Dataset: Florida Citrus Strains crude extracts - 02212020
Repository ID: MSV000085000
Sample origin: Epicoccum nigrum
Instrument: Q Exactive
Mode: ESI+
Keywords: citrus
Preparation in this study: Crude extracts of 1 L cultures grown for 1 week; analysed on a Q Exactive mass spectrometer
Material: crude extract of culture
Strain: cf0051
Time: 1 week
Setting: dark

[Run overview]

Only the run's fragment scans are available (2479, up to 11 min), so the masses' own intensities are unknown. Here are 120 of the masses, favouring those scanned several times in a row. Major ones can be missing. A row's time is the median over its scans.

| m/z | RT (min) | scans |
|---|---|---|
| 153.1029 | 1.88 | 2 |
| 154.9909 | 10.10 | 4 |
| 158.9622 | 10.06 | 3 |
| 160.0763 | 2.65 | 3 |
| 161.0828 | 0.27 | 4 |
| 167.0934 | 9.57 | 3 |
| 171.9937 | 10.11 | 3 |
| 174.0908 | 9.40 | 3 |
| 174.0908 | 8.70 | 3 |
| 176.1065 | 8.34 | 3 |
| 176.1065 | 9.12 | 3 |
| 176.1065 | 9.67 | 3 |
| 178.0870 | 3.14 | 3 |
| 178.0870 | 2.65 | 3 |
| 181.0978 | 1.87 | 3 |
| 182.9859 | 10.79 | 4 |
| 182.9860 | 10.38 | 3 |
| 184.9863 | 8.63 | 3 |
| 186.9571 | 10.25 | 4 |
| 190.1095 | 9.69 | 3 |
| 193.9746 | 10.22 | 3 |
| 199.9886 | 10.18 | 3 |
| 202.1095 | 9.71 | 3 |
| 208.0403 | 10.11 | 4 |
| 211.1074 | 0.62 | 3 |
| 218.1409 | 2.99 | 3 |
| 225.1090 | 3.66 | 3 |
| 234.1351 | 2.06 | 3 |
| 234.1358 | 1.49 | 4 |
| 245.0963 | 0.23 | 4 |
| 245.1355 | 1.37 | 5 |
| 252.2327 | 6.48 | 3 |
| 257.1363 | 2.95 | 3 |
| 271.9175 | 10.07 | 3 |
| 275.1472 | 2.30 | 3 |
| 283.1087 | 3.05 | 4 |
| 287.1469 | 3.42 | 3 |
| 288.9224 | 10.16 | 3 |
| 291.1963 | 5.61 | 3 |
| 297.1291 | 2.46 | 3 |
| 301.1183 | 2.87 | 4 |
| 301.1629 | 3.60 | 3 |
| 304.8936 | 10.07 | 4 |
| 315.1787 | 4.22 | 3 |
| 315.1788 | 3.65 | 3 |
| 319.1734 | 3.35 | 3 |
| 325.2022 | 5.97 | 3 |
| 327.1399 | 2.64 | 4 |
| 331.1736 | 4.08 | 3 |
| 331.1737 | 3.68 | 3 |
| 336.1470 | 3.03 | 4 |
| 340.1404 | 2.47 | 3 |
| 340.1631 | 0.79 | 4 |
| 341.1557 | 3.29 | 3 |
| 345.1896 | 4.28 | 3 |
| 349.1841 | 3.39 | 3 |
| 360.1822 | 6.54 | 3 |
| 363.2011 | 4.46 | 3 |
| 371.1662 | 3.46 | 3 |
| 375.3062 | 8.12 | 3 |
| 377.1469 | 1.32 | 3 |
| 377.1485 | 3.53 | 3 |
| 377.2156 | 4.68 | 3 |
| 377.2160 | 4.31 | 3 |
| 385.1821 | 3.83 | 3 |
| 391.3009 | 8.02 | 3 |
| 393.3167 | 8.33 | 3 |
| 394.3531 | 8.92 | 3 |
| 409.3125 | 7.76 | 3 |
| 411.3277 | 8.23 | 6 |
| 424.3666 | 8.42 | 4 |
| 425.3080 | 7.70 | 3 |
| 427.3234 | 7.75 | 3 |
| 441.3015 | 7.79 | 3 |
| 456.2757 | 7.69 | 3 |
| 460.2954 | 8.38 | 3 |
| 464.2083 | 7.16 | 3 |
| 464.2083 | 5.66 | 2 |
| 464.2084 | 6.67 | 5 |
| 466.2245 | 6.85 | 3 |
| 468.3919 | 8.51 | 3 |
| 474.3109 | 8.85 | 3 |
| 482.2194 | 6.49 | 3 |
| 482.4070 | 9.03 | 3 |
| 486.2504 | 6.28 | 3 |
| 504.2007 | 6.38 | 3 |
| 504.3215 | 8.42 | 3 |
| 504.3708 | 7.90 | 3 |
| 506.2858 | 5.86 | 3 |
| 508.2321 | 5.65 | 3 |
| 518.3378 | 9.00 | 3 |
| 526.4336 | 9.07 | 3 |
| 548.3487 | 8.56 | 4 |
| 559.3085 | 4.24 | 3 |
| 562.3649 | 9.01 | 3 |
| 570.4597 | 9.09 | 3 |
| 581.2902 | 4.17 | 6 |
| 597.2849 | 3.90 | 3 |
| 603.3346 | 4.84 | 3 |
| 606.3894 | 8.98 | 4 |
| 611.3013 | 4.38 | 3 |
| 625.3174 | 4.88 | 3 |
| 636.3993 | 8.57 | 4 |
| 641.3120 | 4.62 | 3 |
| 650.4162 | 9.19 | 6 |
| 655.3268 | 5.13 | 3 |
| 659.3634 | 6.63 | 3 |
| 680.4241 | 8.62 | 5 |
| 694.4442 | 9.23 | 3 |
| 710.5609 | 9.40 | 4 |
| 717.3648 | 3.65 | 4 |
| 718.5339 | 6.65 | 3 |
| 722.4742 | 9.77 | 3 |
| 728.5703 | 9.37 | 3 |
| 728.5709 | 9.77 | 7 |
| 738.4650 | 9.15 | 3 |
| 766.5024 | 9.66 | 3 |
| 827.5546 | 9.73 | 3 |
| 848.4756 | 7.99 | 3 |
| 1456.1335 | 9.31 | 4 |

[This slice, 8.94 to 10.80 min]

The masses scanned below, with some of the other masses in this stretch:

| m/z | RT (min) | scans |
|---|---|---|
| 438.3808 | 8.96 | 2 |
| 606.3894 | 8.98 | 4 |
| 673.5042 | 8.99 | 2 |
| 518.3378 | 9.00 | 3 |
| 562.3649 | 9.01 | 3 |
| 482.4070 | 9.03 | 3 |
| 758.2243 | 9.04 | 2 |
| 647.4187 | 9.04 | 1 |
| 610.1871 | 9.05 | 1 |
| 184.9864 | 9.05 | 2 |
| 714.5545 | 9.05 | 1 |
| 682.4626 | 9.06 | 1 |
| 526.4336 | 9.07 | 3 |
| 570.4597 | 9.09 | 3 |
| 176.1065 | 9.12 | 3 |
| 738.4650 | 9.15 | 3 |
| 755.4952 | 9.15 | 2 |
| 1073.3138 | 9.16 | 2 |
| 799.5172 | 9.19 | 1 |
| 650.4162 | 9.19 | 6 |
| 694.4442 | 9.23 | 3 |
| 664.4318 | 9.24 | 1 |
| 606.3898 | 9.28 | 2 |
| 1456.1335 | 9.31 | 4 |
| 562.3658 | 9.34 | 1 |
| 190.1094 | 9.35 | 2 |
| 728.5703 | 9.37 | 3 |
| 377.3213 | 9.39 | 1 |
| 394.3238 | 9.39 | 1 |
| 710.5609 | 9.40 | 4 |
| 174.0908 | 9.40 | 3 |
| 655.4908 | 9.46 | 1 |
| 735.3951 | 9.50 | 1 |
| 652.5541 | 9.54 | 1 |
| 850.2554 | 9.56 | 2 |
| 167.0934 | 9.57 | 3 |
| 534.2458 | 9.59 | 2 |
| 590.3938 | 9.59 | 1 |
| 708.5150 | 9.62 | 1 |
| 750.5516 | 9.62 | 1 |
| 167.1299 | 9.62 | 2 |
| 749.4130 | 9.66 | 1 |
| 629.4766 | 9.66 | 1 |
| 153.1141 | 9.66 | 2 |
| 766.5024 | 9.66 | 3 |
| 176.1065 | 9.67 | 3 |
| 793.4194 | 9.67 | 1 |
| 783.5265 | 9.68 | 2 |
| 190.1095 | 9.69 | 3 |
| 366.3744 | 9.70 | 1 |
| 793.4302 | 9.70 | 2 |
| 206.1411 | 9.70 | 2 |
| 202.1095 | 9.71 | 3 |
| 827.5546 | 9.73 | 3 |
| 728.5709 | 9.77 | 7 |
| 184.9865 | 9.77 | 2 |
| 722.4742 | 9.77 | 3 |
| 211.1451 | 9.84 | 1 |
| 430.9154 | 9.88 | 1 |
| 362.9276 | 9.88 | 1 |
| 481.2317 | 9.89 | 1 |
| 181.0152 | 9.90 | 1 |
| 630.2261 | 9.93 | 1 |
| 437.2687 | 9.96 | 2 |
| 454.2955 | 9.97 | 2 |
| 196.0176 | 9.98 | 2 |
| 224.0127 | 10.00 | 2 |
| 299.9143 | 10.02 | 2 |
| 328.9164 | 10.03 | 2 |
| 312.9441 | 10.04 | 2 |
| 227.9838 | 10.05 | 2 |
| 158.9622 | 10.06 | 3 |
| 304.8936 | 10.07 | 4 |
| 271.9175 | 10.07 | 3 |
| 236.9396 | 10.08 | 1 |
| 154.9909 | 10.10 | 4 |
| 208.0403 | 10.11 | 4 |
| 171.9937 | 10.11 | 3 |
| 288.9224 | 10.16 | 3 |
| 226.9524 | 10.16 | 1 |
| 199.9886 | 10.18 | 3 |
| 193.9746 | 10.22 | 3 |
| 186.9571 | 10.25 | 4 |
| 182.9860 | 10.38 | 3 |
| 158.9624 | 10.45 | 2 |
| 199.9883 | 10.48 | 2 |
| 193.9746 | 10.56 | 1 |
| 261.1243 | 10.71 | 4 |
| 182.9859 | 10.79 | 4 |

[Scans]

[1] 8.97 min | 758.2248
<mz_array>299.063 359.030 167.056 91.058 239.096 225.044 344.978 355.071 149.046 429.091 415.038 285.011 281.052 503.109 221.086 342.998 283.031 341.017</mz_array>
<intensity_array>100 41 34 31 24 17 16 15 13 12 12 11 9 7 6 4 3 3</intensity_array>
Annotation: Likely siloxane background ion.

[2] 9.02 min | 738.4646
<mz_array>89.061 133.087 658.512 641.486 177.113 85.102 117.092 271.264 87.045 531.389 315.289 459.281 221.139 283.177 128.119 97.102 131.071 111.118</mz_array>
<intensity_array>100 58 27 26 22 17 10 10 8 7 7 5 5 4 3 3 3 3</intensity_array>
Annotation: Fragments with one fitting formula: 133.087 C6H13O3+, 117.092 C6H13O2+, 89.061 C4H9O2+, 87.045 C4H7O2+, 85.102 C6H13+. Possible markers: 133.087 (polyethylene glycol unit), 89.061 (polyethylene glycol unit).

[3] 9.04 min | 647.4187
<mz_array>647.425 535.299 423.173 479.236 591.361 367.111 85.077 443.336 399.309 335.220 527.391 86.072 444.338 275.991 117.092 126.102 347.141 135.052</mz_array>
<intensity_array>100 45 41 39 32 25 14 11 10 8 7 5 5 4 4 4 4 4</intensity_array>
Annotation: Fragments with one fitting formula: 117.092 C6H13O2+, 85.077 C4H9N2+.

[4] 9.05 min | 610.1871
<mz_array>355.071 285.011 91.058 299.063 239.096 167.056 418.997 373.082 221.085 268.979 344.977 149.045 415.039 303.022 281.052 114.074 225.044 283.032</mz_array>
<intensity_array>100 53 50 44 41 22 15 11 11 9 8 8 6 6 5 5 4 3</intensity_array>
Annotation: Likely siloxane background ion.

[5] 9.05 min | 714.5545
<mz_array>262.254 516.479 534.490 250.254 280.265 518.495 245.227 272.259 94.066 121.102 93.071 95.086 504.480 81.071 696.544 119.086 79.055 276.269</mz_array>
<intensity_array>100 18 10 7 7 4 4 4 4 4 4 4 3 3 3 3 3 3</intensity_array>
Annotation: A weak lead: HexCer 34:2;O3, C40H75NO9, [M+H]+.
Peak formulas, by exact mass:
94.066 = C6H8N+
245.227 = C18H29+
250.254 = C17H32N+
262.254 = C18H32N+
272.259 = C16H34NO2+
280.265 = C18H34NO+
516.479 = C34H62NO2+ loss of C6H14O7
518.495 = C34H64NO2+ loss of C6H12O7
534.490 = C34H64NO3+ loss of C6H12O6

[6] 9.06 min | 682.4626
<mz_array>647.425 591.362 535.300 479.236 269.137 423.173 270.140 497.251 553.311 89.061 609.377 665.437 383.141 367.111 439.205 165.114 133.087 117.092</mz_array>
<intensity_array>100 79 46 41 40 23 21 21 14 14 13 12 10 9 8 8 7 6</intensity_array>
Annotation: Mass differences fit NH3 to 665.437, H2O + NH3 to 647.425. Fragments with one fitting formula: 133.087 C6H13O3+, 117.092 C6H13O2+, 89.061 C4H9O2+.

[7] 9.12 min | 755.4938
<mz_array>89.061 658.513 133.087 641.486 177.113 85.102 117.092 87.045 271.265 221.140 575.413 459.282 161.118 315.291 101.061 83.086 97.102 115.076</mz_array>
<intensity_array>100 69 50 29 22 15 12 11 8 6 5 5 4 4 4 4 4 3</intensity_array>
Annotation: Fragments with one fitting formula: 133.087 C6H13O3+, 117.092 C6H13O2+, 89.061 C4H9O2+, 87.045 C4H7O2+, 85.102 C6H13+. Possible markers: 133.087 (polyethylene glycol unit), 89.061 (polyethylene glycol unit).

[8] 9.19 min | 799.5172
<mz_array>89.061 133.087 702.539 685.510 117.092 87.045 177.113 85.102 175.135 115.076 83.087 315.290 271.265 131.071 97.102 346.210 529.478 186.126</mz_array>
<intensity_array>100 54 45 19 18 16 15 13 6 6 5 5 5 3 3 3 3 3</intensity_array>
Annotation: Fragments with one fitting formula: 133.087 C6H13O3+, 117.092 C6H13O2+, 115.076 C6H11O2+, 89.061 C4H9O2+, 87.045 C4H7O2+, 85.102 C6H13+. Possible markers: 133.087 (polyethylene glycol unit), 89.061 (polyethylene glycol unit).

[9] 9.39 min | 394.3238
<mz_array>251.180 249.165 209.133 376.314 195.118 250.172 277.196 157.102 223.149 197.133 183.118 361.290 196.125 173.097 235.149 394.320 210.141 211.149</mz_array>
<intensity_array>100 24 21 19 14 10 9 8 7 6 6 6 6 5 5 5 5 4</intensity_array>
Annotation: Formula candidates: C26H40N3+, score 0.15. Mass differences fit H2O to 376.314. Fragments with one fitting formula: 157.102 C12H13+.

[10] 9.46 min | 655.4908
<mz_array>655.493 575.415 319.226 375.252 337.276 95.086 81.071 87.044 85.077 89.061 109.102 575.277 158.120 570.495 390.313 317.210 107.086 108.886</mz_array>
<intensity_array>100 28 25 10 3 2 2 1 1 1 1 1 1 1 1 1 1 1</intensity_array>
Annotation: Fragments with one fitting formula: 95.086 C7H11+, 81.071 C6H9+.

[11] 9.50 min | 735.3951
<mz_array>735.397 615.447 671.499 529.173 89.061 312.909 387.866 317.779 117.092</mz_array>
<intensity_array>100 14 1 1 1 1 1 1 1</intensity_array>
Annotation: Fragments with one fitting formula: 117.092 C6H13O2+, 89.061 C4H9O2+.

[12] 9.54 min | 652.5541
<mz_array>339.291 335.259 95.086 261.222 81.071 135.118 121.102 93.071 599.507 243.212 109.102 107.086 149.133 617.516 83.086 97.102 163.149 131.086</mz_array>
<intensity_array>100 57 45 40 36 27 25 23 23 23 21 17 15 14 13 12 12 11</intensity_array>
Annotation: Best ion formula, uncertain: C39H74NO6+.
Peak formulas, by exact mass:
81.071 = C6H9+
83.086 = C6H11+
93.071 = C7H9+
95.086 = C7H11+
97.102 = C7H13+
107.086 = C8H11+
109.102 = C8H13+
121.102 = C9H13+
131.086 = C10H11+
135.118 = C10H15+
149.133 = C11H17+
163.149 = C12H19+
243.212 = C18H27+
261.222 = C18H29O+
335.259 = C21H35O3+
339.291 = C21H39O3+
599.507 = C39H67O4+ loss of 2 H2O + NH3
617.516 = C39H69O5+ loss of H2O + NH3

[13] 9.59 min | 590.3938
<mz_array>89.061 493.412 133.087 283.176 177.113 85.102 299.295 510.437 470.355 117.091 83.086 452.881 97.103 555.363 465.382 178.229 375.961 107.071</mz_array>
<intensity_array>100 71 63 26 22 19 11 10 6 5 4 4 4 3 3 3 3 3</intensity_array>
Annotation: Best ion formula, uncertain: C27H60NO10S+.
Candidates for C27H56O10S [M+NH4]+, with the chance of each:
0.49 CCCCCCCCCCCCCCCOCCOCCOCCOCCOCCOCCOS(=O)(=O)O
0.51 something else
Peak formulas, by exact mass:
85.102 = C6H13+
89.061 = C4H9O2+
117.091 = C6H13O2+
133.087 = C6H13O3+
177.113 = C8H17O4+
283.176 = C12H27O7+
299.295 = C19H39O2+
493.412 = C27H57O7+ loss of H3NO3S

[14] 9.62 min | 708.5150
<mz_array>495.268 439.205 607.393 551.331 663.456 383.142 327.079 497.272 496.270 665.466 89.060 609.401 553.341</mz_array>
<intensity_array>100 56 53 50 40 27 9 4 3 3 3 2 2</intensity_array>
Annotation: Formula candidates: C44H71NO4P+, score 0.15. Mass differences fit C2H7N to 663.456.

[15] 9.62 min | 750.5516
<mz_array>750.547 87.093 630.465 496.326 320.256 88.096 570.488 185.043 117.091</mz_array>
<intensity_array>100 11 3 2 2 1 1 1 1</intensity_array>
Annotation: Fragments with one fitting formula: 117.091 C6H13O2+, 87.093 C4H11N2+.

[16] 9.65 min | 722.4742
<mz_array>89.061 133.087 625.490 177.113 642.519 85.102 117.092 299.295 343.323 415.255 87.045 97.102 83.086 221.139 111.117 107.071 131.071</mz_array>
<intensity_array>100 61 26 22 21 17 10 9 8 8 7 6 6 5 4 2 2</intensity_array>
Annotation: Mass differences fit SO3 to 642.519. Fragments with one fitting formula: 133.087 C6H13O3+, 117.092 C6H13O2+, 97.102 C7H13+, 89.061 C4H9O2+, 87.045 C4H7O2+, 85.102 C6H13+, 83.086 C6H11+. Possible markers: 133.087 (polyethylene glycol unit), 89.061 (polyethylene glycol unit).

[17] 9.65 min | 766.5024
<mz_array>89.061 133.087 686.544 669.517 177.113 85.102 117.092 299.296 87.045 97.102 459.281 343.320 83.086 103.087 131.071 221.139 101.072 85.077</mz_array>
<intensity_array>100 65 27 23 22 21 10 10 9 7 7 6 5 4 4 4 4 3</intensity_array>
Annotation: Mass differences fit SO3 to 686.544. Fragments with one fitting formula: 133.087 C6H13O3+, 97.102 C7H13+, 89.061 C4H9O2+, 87.045 C4H7O2+, 85.102 C6H13+, 83.086 C6H11+. Possible markers: 133.087 (polyethylene glycol unit), 89.061 (polyethylene glycol unit).

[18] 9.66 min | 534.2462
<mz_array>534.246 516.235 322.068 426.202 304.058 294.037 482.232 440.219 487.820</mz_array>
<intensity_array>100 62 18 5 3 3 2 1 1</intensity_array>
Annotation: Formula candidates: C26H36N3O9+, score 0.64. The first would be C26H35N3O9 as [M+H]+. Under C26H36N3O9+: fragments: 516.235 C26H34N3O8+, 322.068 C13H12N3O7+, 304.058 C13H10N3O6+, 294.037 C11H8N3O7+. Mass differences fit H2O to 516.235.

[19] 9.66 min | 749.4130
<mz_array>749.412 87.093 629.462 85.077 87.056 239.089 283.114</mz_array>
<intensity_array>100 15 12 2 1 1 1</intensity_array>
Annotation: Fragments with one fitting formula: 87.093 C4H11N2+, 85.077 C4H9N2+.

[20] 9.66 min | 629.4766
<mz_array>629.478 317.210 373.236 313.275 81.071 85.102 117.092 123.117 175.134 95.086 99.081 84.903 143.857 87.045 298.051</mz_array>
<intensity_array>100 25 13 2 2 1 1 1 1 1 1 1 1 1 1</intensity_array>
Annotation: Best ion formula, uncertain: C37H66NaO6+.
Peak formulas, by exact mass:
81.071 = C6H9+
85.102 = C6H13+
313.275 = C19H37O3+
317.210 = C18H30NaO3+
373.236 = C21H34NaO4+
629.478 = C37H66NaO6+ (precursor)

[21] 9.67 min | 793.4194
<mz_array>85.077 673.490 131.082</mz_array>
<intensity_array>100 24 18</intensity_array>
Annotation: Fragments with one fitting formula: 131.082 C5H11N2O2+, 85.077 C4H9N2+.

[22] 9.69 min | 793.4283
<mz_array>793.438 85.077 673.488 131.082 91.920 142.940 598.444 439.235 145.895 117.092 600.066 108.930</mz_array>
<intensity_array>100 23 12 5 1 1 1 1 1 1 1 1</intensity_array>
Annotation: Fragments with one fitting formula: 131.082 C5H11N2O2+, 85.077 C4H9N2+.

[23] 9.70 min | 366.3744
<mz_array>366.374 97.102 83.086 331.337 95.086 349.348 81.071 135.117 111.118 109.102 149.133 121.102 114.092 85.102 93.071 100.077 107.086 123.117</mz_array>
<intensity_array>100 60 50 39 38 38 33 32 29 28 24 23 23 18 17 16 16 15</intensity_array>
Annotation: Ion C24H48NO+, likely [M+H]+ of C24H47NO; structure open. Likely class: Fatty Acyls.
Peak formulas, by exact mass:
81.071 = C6H9+
83.086 = C6H11+
85.102 = C6H13+
93.071 = C7H9+
95.086 = C7H11+
97.102 = C7H13+
100.077 = C5H10NO+
107.086 = C8H11+
109.102 = C8H13+
111.118 = C8H15+
114.092 = C6H12NO+
121.102 = C9H13+
123.117 = C9H15+
135.117 = C10H15+
149.133 = C11H17+
331.337 = C24H43+ loss of H2O + NH3
349.348 = C24H45O+ loss of NH3
366.374 = C24H48NO+ (precursor)

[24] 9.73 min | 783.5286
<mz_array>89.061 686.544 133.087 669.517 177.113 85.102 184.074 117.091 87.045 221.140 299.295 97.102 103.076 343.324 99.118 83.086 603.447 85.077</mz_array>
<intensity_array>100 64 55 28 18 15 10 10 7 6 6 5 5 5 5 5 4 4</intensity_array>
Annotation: Fragments with one fitting formula: 133.087 C6H13O3+, 117.091 C6H13O2+, 103.076 C5H11O2+, 99.118 C7H15+, 97.102 C7H13+, 89.061 C4H9O2+, 87.045 C4H7O2+, 85.102 C6H13+. Possible markers: 133.087 (polyethylene glycol unit), 89.061 (polyethylene glycol unit).

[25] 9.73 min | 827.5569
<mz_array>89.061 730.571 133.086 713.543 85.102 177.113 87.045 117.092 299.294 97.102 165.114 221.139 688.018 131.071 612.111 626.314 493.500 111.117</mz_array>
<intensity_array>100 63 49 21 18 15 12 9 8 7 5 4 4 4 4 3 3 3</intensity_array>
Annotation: Fragments with one fitting formula: 133.086 C6H13O3+, 117.092 C6H13O2+, 97.102 C7H13+, 89.061 C4H9O2+, 87.045 C4H7O2+, 85.102 C6H13+. Possible markers: 133.086 (polyethylene glycol unit), 89.061 (polyethylene glycol unit).

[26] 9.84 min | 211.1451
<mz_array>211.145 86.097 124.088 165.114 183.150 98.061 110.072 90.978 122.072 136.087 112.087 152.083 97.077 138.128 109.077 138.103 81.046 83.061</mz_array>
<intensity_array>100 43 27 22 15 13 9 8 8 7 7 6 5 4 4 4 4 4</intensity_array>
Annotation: Ion formula C11H19N2O2+; adduct and structure open.

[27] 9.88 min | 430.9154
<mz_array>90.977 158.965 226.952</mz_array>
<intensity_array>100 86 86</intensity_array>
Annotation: Likely salt cluster ion.

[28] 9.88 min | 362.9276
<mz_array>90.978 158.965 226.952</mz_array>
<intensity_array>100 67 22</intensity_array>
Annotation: Likely salt cluster ion.

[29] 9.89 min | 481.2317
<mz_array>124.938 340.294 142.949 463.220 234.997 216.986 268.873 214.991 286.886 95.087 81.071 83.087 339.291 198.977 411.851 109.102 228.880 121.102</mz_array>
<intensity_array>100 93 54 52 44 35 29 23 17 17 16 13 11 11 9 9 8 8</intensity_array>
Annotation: Fragments with one fitting formula: 121.102 C9H13+, 109.102 C8H13+, 95.087 C7H11+, 83.087 C6H11+.

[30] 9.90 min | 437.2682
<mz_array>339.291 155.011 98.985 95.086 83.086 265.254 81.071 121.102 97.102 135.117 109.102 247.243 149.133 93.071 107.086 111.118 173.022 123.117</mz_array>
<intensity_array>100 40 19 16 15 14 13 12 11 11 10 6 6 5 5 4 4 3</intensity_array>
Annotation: [M+H]+ of LPA 18:1, C21H41O7P; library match, given at the level the spectrum supports. Compound class: lysophosphatidic acid.
Peak formulas, by exact mass:
81.071 = C6H9+
83.086 = C6H11+
93.071 = C7H9+
95.086 = C7H11+
97.102 = C7H13+
98.985 = H4O4P+
107.086 = C8H11+
109.102 = C8H13+
111.118 = C8H15+
121.102 = C9H13+
123.117 = C9H15+
135.117 = C10H15+
149.133 = C11H17+
155.011 = C3H8O5P+
173.022 = C3H10O6P+
247.243 = C18H31+
265.254 = C18H33O+ loss of C3H9O6P
339.291 = C21H39O3+ loss of H3PO4

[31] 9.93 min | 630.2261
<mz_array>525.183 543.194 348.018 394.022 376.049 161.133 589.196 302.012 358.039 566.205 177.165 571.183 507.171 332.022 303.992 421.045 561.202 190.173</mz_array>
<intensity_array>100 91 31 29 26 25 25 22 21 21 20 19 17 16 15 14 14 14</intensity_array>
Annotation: Fragments with one fitting formula: 161.133 C12H17+.

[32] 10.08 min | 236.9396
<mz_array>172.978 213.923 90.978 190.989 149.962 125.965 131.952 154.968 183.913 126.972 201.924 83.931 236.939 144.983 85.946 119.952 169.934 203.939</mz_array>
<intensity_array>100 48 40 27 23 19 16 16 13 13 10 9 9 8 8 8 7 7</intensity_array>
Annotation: Likely inorganic or metal-containing ion.

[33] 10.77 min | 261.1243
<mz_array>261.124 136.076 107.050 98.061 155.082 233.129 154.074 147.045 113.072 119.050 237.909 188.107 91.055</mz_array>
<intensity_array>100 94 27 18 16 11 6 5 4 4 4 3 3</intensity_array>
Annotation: C14H16N2O3, [M+H]+: cyclo(tyrosyl-prolyl) or an isomer (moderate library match). O=C1NC(Cc2ccc(O)cc2)C(=O)N2CCCC12. Belongs to Carboxylic acids and derivatives.
Peak formulas, by exact mass:
98.061 = C5H8NO+ loss of C9H9NO2
107.050 = C7H7O+ loss of C7H10N2O2
113.072 = C5H9N2O+ loss of C9H8O2
119.050 = C8H7O+ loss of C6H10N2O2
136.076 = C8H10NO+ loss of C6H7NO2
147.045 = C9H7O2+ loss of C5H10N2O
155.082 = C7H11N2O2+ loss of C7H6O
188.107 = C12H14NO+ loss of C2H3NO2
233.129 = C13H17N2O2+ loss of CO
261.124 = C14H17N2O3+ (precursor)

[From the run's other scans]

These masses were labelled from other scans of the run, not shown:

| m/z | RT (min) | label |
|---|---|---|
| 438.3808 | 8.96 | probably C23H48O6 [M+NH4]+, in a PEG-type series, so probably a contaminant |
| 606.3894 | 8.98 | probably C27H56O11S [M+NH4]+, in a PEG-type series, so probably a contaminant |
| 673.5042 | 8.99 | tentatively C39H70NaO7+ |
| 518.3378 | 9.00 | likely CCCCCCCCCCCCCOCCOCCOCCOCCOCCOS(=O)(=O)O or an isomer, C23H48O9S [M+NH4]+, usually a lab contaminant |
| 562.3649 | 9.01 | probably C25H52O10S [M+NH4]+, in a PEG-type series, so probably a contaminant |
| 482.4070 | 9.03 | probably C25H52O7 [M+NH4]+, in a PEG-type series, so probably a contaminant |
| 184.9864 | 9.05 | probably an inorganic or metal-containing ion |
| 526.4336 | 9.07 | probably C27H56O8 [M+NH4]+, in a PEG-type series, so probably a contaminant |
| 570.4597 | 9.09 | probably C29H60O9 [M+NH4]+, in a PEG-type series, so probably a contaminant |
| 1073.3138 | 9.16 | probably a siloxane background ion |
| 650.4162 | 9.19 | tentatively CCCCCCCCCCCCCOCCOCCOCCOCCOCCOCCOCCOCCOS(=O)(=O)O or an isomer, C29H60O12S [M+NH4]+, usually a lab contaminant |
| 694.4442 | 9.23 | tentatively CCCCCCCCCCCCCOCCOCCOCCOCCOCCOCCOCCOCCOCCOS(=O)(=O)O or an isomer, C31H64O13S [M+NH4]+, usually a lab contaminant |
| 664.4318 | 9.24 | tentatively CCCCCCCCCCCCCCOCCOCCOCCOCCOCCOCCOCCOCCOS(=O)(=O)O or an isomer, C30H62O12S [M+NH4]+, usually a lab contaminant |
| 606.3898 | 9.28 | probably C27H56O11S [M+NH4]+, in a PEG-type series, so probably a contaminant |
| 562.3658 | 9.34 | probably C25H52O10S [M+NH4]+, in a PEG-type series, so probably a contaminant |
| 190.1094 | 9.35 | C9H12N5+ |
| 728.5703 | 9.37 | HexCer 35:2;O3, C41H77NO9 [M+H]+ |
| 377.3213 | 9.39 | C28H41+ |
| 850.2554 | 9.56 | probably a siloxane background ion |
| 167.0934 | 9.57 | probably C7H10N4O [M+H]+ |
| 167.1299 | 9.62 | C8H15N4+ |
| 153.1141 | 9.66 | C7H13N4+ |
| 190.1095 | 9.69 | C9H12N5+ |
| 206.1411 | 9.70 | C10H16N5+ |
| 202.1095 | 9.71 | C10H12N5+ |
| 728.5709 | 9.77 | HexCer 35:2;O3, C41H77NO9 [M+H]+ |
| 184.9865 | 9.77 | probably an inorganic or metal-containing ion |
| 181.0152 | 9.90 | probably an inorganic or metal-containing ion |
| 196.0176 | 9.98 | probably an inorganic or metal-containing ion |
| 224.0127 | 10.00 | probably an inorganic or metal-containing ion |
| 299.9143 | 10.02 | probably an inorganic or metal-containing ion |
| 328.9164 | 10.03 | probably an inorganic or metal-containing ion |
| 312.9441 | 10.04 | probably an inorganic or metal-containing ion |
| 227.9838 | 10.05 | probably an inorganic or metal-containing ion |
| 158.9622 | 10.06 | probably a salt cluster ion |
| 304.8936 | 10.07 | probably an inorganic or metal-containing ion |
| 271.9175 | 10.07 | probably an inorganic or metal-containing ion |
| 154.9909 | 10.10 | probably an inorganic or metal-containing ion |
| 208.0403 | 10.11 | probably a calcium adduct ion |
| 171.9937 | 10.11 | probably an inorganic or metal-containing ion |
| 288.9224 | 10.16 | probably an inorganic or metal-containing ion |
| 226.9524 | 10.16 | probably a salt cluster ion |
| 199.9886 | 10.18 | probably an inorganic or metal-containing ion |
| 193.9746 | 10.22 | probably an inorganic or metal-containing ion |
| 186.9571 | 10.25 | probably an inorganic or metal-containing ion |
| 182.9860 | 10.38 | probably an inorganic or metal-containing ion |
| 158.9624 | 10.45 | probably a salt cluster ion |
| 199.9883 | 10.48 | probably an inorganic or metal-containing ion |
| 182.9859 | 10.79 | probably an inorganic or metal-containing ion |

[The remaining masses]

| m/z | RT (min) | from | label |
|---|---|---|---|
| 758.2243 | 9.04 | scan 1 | probably a siloxane background ion |
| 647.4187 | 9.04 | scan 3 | unknown |
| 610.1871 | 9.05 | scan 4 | probably a siloxane background ion |
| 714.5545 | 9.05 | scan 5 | tentatively HexCer 34:2;O3, C40H75NO9 [M+H]+ |
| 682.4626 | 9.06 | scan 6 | unknown |
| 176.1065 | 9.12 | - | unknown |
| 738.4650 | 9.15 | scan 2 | unknown |
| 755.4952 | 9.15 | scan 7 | unknown |
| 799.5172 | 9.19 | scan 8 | unknown |
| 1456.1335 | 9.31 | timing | probably [2M+H]+ of the molecule that gives 728.5703 (HexCer 35:2;O3) |
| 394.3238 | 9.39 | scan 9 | unknown |
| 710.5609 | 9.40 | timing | probably [M+H-H2O]+ of the molecule that gives 728.5703 (HexCer 35:2;O3) |
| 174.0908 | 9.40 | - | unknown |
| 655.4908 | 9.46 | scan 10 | unknown |
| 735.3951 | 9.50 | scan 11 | unknown |
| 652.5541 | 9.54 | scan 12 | tentatively C39H74NO6+ |
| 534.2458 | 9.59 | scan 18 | unknown |
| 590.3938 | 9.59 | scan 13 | tentatively C27H60NO10S+ |
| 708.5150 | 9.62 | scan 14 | unknown |
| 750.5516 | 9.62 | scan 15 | unknown |
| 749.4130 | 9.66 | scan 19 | unknown |
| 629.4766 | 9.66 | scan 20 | tentatively C37H66NaO6+ |
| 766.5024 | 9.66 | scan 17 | unknown |
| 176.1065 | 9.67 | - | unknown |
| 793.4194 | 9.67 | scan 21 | unknown |
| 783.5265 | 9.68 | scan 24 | unknown |
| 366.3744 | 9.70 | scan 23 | probably C24H47NO [M+H]+ |
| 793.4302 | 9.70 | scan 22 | unknown |
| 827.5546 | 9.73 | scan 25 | unknown |
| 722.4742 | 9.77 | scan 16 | unknown |
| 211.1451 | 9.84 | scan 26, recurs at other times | probably C11H19N2O2+ (perhaps background, or a peak's tail) |
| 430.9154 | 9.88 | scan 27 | probably a salt cluster ion |
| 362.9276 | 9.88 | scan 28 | probably a salt cluster ion |
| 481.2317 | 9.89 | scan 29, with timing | probably [M+2Na-H]+ of the molecule that gives 437.2687 (putatively LPA 18:1) |
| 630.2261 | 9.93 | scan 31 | unknown |
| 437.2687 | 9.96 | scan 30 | putatively LPA 18:1, C21H41O7P [M+H]+ |
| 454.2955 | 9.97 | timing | probably [M+NH4]+ of the molecule that gives 437.2687 (putatively LPA 18:1) |
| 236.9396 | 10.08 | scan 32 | probably an inorganic or metal-containing ion |
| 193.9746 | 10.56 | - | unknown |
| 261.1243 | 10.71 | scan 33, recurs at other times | tentatively cyclo(tyrosyl-prolyl) or an isomer, C14H16N2O3 [M+H]+ (perhaps background, or a peak's tail) |

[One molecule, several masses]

- At 9.37 min, 3 masses probably come from one molecule, HexCer 35:2;O3 (C41H77NO9): 728.5703 [M+H]+, 710.5609 [M+H-H2O]+ and 1456.1335 [2M+H]+.
- At 9.96 min, 3 masses probably come from one molecule, putatively LPA 18:1 (C21H41O7P): 437.2687 [M+H]+, 454.2955 [M+NH4]+ and 481.2317 [M+2Na-H]+.